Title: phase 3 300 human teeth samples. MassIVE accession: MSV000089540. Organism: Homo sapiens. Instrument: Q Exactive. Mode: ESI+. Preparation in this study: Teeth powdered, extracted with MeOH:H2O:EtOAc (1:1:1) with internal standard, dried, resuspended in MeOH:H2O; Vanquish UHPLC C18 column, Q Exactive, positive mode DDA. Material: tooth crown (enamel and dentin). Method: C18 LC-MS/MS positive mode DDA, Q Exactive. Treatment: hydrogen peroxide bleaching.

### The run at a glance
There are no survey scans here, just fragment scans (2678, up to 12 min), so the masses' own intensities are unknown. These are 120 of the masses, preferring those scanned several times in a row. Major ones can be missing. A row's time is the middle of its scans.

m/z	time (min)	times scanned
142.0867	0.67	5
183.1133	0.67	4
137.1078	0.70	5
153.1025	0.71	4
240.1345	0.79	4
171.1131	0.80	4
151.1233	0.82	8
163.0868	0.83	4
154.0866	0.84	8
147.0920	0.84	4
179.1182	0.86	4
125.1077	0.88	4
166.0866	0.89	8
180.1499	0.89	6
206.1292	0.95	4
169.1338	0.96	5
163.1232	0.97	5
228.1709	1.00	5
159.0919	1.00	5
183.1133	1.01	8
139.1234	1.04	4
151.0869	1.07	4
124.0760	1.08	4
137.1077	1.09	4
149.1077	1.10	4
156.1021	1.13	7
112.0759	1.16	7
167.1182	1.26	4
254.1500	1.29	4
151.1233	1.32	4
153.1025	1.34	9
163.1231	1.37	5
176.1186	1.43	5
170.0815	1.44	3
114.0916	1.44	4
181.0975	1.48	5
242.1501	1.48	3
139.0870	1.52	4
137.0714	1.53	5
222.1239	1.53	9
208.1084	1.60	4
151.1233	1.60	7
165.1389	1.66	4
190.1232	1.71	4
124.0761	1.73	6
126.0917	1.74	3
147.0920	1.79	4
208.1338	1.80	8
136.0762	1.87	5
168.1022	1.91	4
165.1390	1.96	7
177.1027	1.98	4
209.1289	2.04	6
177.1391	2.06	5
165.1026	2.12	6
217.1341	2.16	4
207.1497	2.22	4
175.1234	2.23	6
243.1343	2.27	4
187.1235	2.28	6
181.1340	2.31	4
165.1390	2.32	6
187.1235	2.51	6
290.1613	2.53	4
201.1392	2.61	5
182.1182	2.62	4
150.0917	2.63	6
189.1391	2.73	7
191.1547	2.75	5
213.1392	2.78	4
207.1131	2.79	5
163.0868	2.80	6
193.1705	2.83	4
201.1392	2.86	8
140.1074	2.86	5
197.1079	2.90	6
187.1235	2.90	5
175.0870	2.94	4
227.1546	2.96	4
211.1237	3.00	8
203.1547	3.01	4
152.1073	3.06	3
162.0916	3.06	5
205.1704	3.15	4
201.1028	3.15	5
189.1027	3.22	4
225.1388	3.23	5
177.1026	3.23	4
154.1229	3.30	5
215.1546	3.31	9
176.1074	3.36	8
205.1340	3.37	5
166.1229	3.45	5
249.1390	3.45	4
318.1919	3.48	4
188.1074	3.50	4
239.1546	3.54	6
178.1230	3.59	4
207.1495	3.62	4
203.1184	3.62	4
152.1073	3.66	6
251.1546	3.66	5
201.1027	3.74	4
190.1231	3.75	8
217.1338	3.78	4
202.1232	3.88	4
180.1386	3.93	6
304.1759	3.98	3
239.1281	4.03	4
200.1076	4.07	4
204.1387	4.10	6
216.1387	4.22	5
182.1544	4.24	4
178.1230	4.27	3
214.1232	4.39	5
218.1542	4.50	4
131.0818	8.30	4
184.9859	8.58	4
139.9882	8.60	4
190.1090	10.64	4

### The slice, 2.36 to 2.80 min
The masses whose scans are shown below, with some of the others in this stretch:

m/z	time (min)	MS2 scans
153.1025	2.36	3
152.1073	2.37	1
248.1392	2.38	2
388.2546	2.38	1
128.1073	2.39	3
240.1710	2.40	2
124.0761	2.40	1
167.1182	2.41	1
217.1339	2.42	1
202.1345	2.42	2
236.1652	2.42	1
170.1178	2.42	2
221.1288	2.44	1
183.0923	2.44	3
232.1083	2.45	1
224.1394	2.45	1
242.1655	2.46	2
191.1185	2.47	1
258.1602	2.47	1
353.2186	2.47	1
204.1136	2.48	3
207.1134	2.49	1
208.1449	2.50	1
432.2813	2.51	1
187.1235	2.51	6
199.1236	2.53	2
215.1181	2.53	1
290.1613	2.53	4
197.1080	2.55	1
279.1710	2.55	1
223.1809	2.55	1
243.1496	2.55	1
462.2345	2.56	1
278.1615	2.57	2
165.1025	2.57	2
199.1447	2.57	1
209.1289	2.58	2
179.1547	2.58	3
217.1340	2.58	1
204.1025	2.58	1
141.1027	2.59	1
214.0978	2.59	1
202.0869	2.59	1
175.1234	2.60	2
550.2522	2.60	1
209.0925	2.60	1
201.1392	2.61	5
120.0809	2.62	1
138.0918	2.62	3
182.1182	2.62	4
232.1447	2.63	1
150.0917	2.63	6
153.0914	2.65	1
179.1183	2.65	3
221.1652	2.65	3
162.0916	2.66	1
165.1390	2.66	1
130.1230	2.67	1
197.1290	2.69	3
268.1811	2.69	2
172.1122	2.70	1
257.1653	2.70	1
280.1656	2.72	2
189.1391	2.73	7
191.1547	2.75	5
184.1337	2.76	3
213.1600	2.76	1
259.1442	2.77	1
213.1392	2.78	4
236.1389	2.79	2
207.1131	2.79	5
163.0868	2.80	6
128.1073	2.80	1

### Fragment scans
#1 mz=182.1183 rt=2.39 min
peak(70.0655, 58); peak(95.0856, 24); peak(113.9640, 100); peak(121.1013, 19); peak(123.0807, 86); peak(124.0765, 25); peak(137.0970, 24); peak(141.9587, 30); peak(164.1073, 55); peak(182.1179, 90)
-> C10H16NO2+; most likely C10H15NO2 as [M+H]+. No structure assigned.
Fragment ions: 70.0655: C4H8N+; 95.0856: C7H11+; 121.1013: C9H13+; 123.0807: C8H11O+; 124.0765: C7H10NO+; 137.0970: C9H13O+; 164.1073: C10H14NO+; 182.1179: C10H16NO2+ (precursor)

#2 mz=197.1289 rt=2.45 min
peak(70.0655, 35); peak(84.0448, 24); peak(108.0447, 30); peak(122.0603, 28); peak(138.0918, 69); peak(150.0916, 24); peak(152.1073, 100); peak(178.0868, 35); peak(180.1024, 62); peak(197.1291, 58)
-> The ion is C10H17N2O2+.
Fragment ions: 70.0655: C4H8N+; 84.0448: C4H6NO+; 108.0447: C6H6NO+; 122.0603: C7H8NO+; 138.0918: C8H12NO+; 150.0916: C9H12NO+; 152.1073: C9H14NO+; 180.1024: C10H14NO2+; 197.1291: C10H17N2O2+ (precursor)

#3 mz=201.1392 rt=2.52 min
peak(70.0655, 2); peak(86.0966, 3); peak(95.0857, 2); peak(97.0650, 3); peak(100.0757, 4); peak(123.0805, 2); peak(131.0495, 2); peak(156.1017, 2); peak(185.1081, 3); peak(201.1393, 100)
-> Tentative composition C13H17N2+. A better scan would help confirm this.

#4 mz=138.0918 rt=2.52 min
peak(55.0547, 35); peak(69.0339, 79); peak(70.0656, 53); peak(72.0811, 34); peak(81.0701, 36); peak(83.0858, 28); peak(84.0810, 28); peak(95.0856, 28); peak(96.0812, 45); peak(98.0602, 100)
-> The ion is C8H12NO+.
Fragment ions: 55.0547: C4H7+; 69.0339: C4H5O+; 70.0656: C4H8N+; 72.0811: C4H10N+; 81.0701: C6H9+; 83.0858: C6H11+; 84.0810: C5H10N+; 95.0856: C7H11+; 96.0812: C6H10N+; 98.0602: C5H8NO+

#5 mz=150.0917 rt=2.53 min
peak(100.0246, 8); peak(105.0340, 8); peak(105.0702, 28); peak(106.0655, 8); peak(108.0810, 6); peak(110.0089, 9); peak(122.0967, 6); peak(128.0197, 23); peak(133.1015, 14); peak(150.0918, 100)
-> The ion is C9H12NO+.

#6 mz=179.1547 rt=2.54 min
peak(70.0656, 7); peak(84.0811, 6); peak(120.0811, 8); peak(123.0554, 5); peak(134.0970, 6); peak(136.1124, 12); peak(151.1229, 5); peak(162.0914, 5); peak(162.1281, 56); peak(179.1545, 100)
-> C11H19N2+; most likely C11H18N2 as [M+H]+. No structure assigned.
Fragment ions: 70.0656: C4H8N+; 84.0811: C5H10N+; 120.0811: C8H10N+; 134.0970: C9H12N+; 136.1124: C9H14N+; 151.1229: C9H15N2+; 162.1281: C11H16N+; 179.1545: C11H19N2+ (precursor)

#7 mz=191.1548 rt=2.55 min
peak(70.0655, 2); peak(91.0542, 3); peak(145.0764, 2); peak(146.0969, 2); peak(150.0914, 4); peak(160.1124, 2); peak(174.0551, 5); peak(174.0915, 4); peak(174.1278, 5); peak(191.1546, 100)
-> Tentative composition C12H19N2+. A better scan would help confirm this.
Fragment ions: 70.0655: C4H8N+; 91.0542: C7H7+; 146.0969: C10H12N+; 160.1124: C11H14N+; 174.1278: C12H16N+; 191.1546: C12H19N2+ (precursor)

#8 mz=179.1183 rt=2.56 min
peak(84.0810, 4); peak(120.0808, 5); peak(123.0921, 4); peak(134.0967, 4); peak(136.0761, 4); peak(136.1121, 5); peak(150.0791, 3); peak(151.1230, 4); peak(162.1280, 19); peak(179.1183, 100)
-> The ion is C10H15N2O+.
Fragment ions: 84.0810: C5H10N+; 120.0808: C8H10N+; 123.0921: C7H11N2+; 134.0967: C9H12N+; 136.0761: C8H10NO+; 136.1121: C9H14N+; 150.0791: C8H10N2O+•; 151.1230: C9H15N2+; 179.1183: C10H15N2O+ (precursor)

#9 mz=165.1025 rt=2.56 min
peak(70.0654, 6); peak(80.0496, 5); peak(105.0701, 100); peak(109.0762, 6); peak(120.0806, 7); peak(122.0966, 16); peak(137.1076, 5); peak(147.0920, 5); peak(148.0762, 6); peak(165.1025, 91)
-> The ion is C9H13N2O+.
Fragment ions: 70.0654: C4H8N+; 80.0496: C5H6N+; 105.0701: C8H9+; 109.0762: C6H9N2+; 120.0806: C8H10N+; 122.0966: C8H12N+; 137.1076: C8H13N2+; 147.0920: C9H11N2+; 148.0762: C9H10NO+; 165.1025: C9H13N2O+ (precursor)

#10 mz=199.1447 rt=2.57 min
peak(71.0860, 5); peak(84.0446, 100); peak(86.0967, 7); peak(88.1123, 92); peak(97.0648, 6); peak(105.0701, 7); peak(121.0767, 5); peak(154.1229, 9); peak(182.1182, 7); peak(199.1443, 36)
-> Elutes with scan 1, and together they fit one molecule, C10H15NO2, as [M+H]+ there and [M+NH4]+ here. The ion is then C10H19N2O2+.
Fragment ions: 71.0860: C5H11+; 84.0446: C4H6NO+; 86.0967: C5H12N+; 88.1123: C5H14N+; 97.0648: C6H9O+; 105.0701: C8H9+; 121.0767: C7H9N2+; 154.1229: C9H16NO+; 182.1182: C10H16NO2+; 199.1443: C10H19N2O2+ (precursor)

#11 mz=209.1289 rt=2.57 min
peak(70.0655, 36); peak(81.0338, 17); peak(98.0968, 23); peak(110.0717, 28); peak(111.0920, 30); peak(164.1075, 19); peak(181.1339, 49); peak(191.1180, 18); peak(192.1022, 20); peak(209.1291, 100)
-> The ion is C11H17N2O2+.
Fragment ions: 70.0655: C4H8N+; 81.0338: C5H5O+; 98.0968: C6H12N+; 111.0920: C6H11N2+; 164.1075: C10H14NO+; 181.1339: C10H17N2O+; 191.1180: C11H15N2O+; 192.1022: C11H14NO2+; 209.1291: C11H17N2O2+ (precursor)

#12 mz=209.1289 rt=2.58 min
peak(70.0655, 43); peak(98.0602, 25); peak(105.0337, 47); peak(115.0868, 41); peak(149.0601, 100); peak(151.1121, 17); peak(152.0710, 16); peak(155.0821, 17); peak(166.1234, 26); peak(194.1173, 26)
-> Tentative composition C11H17N2O2+.
Fragment ions: 70.0655: C4H8N+; 98.0602: C5H8NO+; 105.0337: C7H5O+; 115.0868: C5H11N2O+; 149.0601: C9H9O2+; 151.1121: C10H15O+; 152.0710: C8H10NO2+; 155.0821: C7H11N2O2+; 166.1234: C10H16NO+

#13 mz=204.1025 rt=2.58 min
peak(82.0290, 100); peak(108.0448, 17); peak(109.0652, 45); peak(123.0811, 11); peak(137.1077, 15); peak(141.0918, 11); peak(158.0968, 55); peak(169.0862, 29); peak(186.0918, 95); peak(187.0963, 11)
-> The ion is C12H14NO2+.
Fragment ions: 82.0290: C4H4NO+; 108.0448: C6H6NO+; 109.0652: C7H9O+; 123.0811: C8H11O+; 158.0968: C11H12N+; 186.0918: C12H12NO+

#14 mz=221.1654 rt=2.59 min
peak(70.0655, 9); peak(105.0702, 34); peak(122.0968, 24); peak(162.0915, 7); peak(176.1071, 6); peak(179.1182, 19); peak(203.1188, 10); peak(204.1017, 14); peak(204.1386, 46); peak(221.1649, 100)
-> C13H21N2O+; most likely C13H20N2O as [M+H]+. No structure assigned.
Fragment ions: 70.0655: C4H8N+; 105.0702: C8H9+; 122.0968: C8H12N+; 162.0915: C10H12NO+; 176.1071: C11H14NO+; 179.1182: C10H15N2O+; 204.1386: C13H18NO+; 221.1649: C13H21N2O+ (precursor)

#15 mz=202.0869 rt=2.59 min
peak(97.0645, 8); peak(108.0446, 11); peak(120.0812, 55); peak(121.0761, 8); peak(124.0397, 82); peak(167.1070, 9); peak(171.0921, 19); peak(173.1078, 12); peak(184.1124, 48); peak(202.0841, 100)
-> Tentative composition C12H12NO2+. Another ion of the same compound would help confirm this.
Fragment ions: 97.0645: C6H9O+; 108.0446: C6H6NO+; 120.0812: C8H10N+; 124.0397: C6H6NO2+

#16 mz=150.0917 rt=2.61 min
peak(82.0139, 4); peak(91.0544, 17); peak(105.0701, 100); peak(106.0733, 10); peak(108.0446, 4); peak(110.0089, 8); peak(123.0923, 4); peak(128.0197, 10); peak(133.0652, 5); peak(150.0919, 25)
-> The ion is C9H12NO+. Likely class: Benzene and substituted derivatives.
Fragment ions: 91.0544: C7H7+; 105.0701: C8H9+; 108.0446: C6H6NO+; 133.0652: C9H9O+; 150.0919: C9H12NO+ (precursor)

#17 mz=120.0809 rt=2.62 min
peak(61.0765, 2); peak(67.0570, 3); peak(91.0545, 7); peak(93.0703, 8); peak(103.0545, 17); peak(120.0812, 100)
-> The ion is C8H10N+.
Fragment ions: 91.0545: C7H7+; 93.0703: C7H9+; 103.0545: C8H7+; 120.0812: C8H10N+ (precursor)

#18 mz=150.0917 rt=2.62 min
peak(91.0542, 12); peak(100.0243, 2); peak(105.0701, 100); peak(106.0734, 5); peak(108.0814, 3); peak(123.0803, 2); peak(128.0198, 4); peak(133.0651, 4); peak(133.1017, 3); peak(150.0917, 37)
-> The ion is C9H12NO+. Likely class: Benzene and substituted derivatives.
Fragment ions: 91.0542: C7H7+; 105.0701: C8H9+; 150.0917: C9H12NO+ (precursor)

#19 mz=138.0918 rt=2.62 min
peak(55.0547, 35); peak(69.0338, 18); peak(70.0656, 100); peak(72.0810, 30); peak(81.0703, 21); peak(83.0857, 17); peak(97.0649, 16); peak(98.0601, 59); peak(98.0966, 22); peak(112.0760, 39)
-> The ion is C8H12NO+.
Fragment ions: 55.0547: C4H7+; 69.0338: C4H5O+; 70.0656: C4H8N+; 72.0810: C4H10N+; 81.0703: C6H9+; 83.0857: C6H11+; 97.0649: C6H9O+; 98.0601: C5H8NO+; 112.0760: C6H10NO+

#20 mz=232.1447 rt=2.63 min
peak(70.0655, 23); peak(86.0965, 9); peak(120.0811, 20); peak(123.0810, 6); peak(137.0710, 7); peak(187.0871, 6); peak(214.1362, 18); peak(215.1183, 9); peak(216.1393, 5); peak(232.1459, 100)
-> C13H18N3O+; most likely C13H17N3O as [M+H]+. No structure assigned.
Fragment ions: 70.0655: C4H8N+; 86.0965: C5H12N+; 120.0811: C8H10N+; 123.0810: C8H11O+; 137.0710: C7H9N2O+; 187.0871: C11H11N2O+; 215.1183: C13H15N2O+; 232.1459: C13H18N3O+ (precursor)

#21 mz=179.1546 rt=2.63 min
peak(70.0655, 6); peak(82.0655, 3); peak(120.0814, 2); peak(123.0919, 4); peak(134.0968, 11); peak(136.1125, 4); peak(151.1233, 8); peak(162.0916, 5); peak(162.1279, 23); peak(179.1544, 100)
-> C11H19N2+; most likely C11H18N2 as [M+H]+. No structure assigned.
Fragment ions: 70.0655: C4H8N+; 82.0655: C5H8N+; 120.0814: C8H10N+; 123.0919: C7H11N2+; 134.0968: C9H12N+; 136.1125: C9H14N+; 151.1233: C9H15N2+; 162.1279: C11H16N+; 179.1544: C11H19N2+ (precursor)

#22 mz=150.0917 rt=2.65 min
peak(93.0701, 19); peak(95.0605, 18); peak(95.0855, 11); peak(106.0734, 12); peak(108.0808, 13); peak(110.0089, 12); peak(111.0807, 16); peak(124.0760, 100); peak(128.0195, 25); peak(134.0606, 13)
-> The ion is C9H12NO+.
Fragment ions: 93.0701: C7H9+; 95.0855: C7H11+; 108.0808: C7H10N+; 111.0807: C7H11O+; 124.0760: C7H10NO+; 134.0606: C8H8NO+

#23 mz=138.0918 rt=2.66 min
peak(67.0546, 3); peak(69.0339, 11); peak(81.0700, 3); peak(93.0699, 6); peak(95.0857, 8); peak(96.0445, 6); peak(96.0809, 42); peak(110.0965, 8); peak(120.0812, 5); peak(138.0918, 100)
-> The ion is C8H12NO+.
Fragment ions: 67.0546: C5H7+; 69.0339: C4H5O+; 81.0700: C6H9+; 93.0699: C7H9+; 95.0857: C7H11+; 96.0445: C5H6NO+; 96.0809: C6H10N+; 110.0965: C7H12N+; 120.0812: C8H10N+; 138.0918: C8H12NO+ (precursor)

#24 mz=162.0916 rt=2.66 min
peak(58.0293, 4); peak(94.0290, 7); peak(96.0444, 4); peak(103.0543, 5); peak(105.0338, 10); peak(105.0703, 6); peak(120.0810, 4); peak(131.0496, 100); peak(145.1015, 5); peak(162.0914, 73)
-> The ion is C10H12NO+.
Fragment ions: 58.0293: C2H4NO+; 94.0290: C5H4NO+; 103.0543: C8H7+; 105.0338: C7H5O+; 105.0703: C8H9+; 120.0810: C8H10N+; 131.0496: C9H7O+; 162.0914: C10H12NO+ (precursor)

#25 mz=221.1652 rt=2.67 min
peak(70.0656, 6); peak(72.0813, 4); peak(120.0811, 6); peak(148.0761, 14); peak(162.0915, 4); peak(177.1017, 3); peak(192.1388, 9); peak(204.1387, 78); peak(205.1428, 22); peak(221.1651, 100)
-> C13H21N2O+; most likely C13H20N2O as [M+H]+. No structure assigned.
Fragment ions: 70.0656: C4H8N+; 72.0813: C4H10N+; 120.0811: C8H10N+; 148.0761: C9H10NO+; 162.0915: C10H12NO+; 177.1017: C10H13N2O+; 192.1388: C12H18NO+; 204.1387: C13H18NO+; 221.1651: C13H21N2O+ (precursor)

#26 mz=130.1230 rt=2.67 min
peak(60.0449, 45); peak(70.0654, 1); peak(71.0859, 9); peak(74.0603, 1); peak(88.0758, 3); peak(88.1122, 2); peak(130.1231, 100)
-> C7H16NO+; most likely C7H15NO as [M+H]+. No structure assigned.
Fragment ions: 60.0449: C2H6NO+; 71.0859: C5H11+; 88.0758: C4H10NO+; 88.1122: C5H14N+; 130.1231: C7H16NO+ (precursor)
Candidates for C7H15NO [M+H]+, with the chance of each: N-pentylacetamide, CCCCCNC(C)=O, p=0.07; N-(3-Methylbutyl)acetamide, CC(=O)NCCC(C)C, p=0.04; not listed, p=0.89

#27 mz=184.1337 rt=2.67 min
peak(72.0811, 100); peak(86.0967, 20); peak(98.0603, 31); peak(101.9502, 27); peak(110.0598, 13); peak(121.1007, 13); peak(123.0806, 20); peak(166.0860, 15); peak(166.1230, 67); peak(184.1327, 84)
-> The ion is C10H18NO2+.
Fragment ions: 72.0811: C4H10N+; 86.0967: C5H12N+; 98.0603: C5H8NO+; 110.0598: C6H8NO+; 121.1007: C9H13+; 123.0806: C8H11O+; 166.1230: C10H16NO+; 184.1327: C10H18NO2+ (precursor)

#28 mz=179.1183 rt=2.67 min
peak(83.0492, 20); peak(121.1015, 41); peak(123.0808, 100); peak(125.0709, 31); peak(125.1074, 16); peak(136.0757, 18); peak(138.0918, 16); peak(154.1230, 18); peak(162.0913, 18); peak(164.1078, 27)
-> The ion is C10H15N2O+.
Fragment ions: 83.0492: C5H7O+; 121.1015: C9H13+; 123.0808: C8H11O+; 125.0709: C6H9N2O+; 125.1074: C7H13N2+; 136.0757: C8H10NO+; 138.0918: C8H12NO+; 162.0913: C10H12NO+

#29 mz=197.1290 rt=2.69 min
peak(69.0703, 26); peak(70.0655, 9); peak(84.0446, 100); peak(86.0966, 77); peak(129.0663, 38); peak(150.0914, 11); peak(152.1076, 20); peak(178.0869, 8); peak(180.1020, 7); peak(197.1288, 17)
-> The ion is C10H17N2O2+. Likely class: Carboxylic acids and derivatives.
Fragment ions: 69.0703: C5H9+; 70.0655: C4H8N+; 84.0446: C4H6NO+; 86.0966: C5H12N+; 129.0663: C5H9N2O2+; 150.0914: C9H12NO+; 152.1076: C9H14NO+; 180.1020: C10H14NO2+; 197.1288: C10H17N2O2+ (precursor)

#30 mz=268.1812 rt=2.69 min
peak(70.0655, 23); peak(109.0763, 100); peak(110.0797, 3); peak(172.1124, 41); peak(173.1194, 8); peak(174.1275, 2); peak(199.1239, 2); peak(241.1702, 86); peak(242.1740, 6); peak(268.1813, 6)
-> The ion is C17H22N3+.
Fragment ions: 70.0655: C4H8N+; 109.0763: C6H9N2+; 172.1124: C12H14N+; 241.1702: C16H21N2+; 268.1813: C17H22N3+ (precursor)

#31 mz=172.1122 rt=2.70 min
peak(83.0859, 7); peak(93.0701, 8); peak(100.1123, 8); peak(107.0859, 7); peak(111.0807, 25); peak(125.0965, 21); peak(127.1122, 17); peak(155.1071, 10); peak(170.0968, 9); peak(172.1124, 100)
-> Tentative composition C12H14N+.

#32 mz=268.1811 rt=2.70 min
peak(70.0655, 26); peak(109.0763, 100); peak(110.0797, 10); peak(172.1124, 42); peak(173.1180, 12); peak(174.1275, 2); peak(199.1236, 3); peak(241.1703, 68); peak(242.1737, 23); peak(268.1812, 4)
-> The ion is C17H22N3+.
Fragment ions: 70.0655: C4H8N+; 109.0763: C6H9N2+; 172.1124: C12H14N+; 241.1703: C16H21N2+; 268.1812: C17H22N3+ (precursor)

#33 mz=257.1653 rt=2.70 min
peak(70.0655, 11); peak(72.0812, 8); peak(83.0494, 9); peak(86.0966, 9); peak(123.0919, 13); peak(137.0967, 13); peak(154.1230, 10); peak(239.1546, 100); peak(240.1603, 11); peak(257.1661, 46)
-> The ion is C16H21N2O+.
Fragment ions: 70.0655: C4H8N+; 72.0812: C4H10N+; 83.0494: C5H7O+; 86.0966: C5H12N+; 123.0919: C7H11N2+; 137.0967: C9H13O+; 154.1230: C9H16NO+; 239.1546: C16H19N2+; 257.1661: C16H21N2O+ (precursor)

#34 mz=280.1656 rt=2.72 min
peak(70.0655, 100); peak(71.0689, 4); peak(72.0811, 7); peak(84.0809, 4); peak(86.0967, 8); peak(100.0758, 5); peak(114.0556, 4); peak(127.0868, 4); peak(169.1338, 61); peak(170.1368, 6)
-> The ion is C14H22N3O3+. Another ion of the same compound would help confirm this.
Fragment ions: 70.0655: C4H8N+; 72.0811: C4H10N+; 86.0967: C5H12N+; 100.0758: C5H10NO+; 127.0868: C6H11N2O+; 169.1338: C9H17N2O+

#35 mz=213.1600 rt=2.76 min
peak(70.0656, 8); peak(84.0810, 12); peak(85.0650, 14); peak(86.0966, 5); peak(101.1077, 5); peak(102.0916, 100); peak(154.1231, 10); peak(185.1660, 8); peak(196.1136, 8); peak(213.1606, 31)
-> The ion is C11H21N2O2+.
Fragment ions: 70.0656: C4H8N+; 84.0810: C5H10N+; 85.0650: C5H9O+; 86.0966: C5H12N+; 101.1077: C5H13N2+; 102.0916: C5H12NO+; 154.1231: C9H16NO+; 185.1660: C10H21N2O+; 213.1606: C11H21N2O2+ (precursor)

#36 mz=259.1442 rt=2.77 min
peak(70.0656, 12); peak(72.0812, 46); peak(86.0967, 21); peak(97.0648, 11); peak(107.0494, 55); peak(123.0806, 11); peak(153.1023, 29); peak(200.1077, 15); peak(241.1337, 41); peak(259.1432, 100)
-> C15H19N2O2+; most likely C15H18N2O2 as [M+H]+. No structure assigned.
Fragment ions: 70.0656: C4H8N+; 72.0812: C4H10N+; 86.0967: C5H12N+; 97.0648: C6H9O+; 107.0494: C7H7O+; 123.0806: C8H11O+; 153.1023: C8H13N2O+; 200.1077: C13H14NO+; 241.1337: C15H17N2O+; 259.1432: C15H19N2O2+ (precursor)

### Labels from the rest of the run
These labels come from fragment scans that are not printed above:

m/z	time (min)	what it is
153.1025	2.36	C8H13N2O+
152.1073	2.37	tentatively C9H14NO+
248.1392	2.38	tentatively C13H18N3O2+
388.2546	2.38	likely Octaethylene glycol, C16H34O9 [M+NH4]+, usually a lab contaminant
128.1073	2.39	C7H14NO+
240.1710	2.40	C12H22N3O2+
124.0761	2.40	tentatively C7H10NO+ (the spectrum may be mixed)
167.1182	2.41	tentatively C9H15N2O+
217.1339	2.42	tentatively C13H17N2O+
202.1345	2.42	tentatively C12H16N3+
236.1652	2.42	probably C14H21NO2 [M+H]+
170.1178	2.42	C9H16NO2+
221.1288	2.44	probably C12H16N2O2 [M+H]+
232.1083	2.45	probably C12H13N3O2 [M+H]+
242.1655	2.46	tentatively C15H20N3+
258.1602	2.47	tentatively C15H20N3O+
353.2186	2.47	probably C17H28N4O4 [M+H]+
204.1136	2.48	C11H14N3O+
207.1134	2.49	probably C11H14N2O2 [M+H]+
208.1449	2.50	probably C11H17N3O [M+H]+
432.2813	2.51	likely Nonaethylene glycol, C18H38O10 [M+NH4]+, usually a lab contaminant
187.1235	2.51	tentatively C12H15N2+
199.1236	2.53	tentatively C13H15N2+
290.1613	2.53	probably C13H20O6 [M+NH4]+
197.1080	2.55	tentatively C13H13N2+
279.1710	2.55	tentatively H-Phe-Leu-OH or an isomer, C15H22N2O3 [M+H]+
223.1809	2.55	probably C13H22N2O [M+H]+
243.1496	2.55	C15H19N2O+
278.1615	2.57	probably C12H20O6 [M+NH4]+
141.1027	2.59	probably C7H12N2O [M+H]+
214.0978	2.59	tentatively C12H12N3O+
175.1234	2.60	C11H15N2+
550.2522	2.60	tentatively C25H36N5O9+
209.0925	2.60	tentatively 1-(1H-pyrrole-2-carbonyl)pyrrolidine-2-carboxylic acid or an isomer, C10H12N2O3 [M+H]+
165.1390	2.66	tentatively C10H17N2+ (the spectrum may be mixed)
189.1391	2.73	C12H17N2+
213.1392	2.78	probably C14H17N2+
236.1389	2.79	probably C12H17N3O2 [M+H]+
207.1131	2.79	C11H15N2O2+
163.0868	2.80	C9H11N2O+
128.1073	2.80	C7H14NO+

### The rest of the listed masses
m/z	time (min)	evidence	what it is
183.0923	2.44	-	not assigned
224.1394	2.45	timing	probably [M+NH4]+ of the molecule that gives 207.1134 (C11H14N2O2)
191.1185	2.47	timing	probably [M+H-NH3]+ of the molecule that gives 208.1449 (C11H17N3O)
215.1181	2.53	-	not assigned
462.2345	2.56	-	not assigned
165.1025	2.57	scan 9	C9H13N2O+
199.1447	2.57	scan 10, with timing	probably [M+NH4]+ of the molecule that gives 182.1182 (C10H15NO2)
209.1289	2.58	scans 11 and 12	C11H17N2O2+
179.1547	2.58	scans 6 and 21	probably C11H18N2 [M+H]+
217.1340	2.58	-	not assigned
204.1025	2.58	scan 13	C12H14NO2+
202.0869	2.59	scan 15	tentatively C12H12NO2+
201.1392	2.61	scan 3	tentatively C13H17N2+
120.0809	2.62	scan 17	C8H10N+
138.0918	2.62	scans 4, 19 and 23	C8H12NO+
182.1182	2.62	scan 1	probably C10H15NO2 [M+H]+
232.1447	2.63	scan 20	probably C13H17N3O [M+H]+
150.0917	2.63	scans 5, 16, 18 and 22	probably C9H12NO+
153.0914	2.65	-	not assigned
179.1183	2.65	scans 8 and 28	C10H15N2O+
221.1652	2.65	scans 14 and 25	probably C13H20N2O [M+H]+
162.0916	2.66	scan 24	C10H12NO+
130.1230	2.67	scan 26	probably C7H15NO [M+H]+
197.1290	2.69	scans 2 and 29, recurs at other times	C10H17N2O2+ (perhaps background, or a peak's tail)
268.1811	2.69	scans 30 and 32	C17H22N3+
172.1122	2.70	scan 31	tentatively C12H14N+
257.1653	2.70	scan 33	C16H21N2O+
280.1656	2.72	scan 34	probably C14H22N3O3+
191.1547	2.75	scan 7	tentatively C12H19N2+
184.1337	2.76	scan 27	C10H18NO2+
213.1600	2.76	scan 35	C11H21N2O2+
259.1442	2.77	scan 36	probably C15H18N2O2 [M+H]+

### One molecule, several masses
- At 2.49 min, 2 masses probably come from one molecule, C11H14N2O2: 207.1134 [M+H]+ and 224.1394 [M+NH4]+.
- At 2.50 min, 2 masses probably come from one molecule, C11H17N3O: 208.1449 [M+H]+ and 191.1185 [M+H-NH3]+.
- At 2.62 min, 2 masses probably come from one molecule, C10H15NO2: 182.1182 [M+H]+ and 199.1447 [M+NH4]+.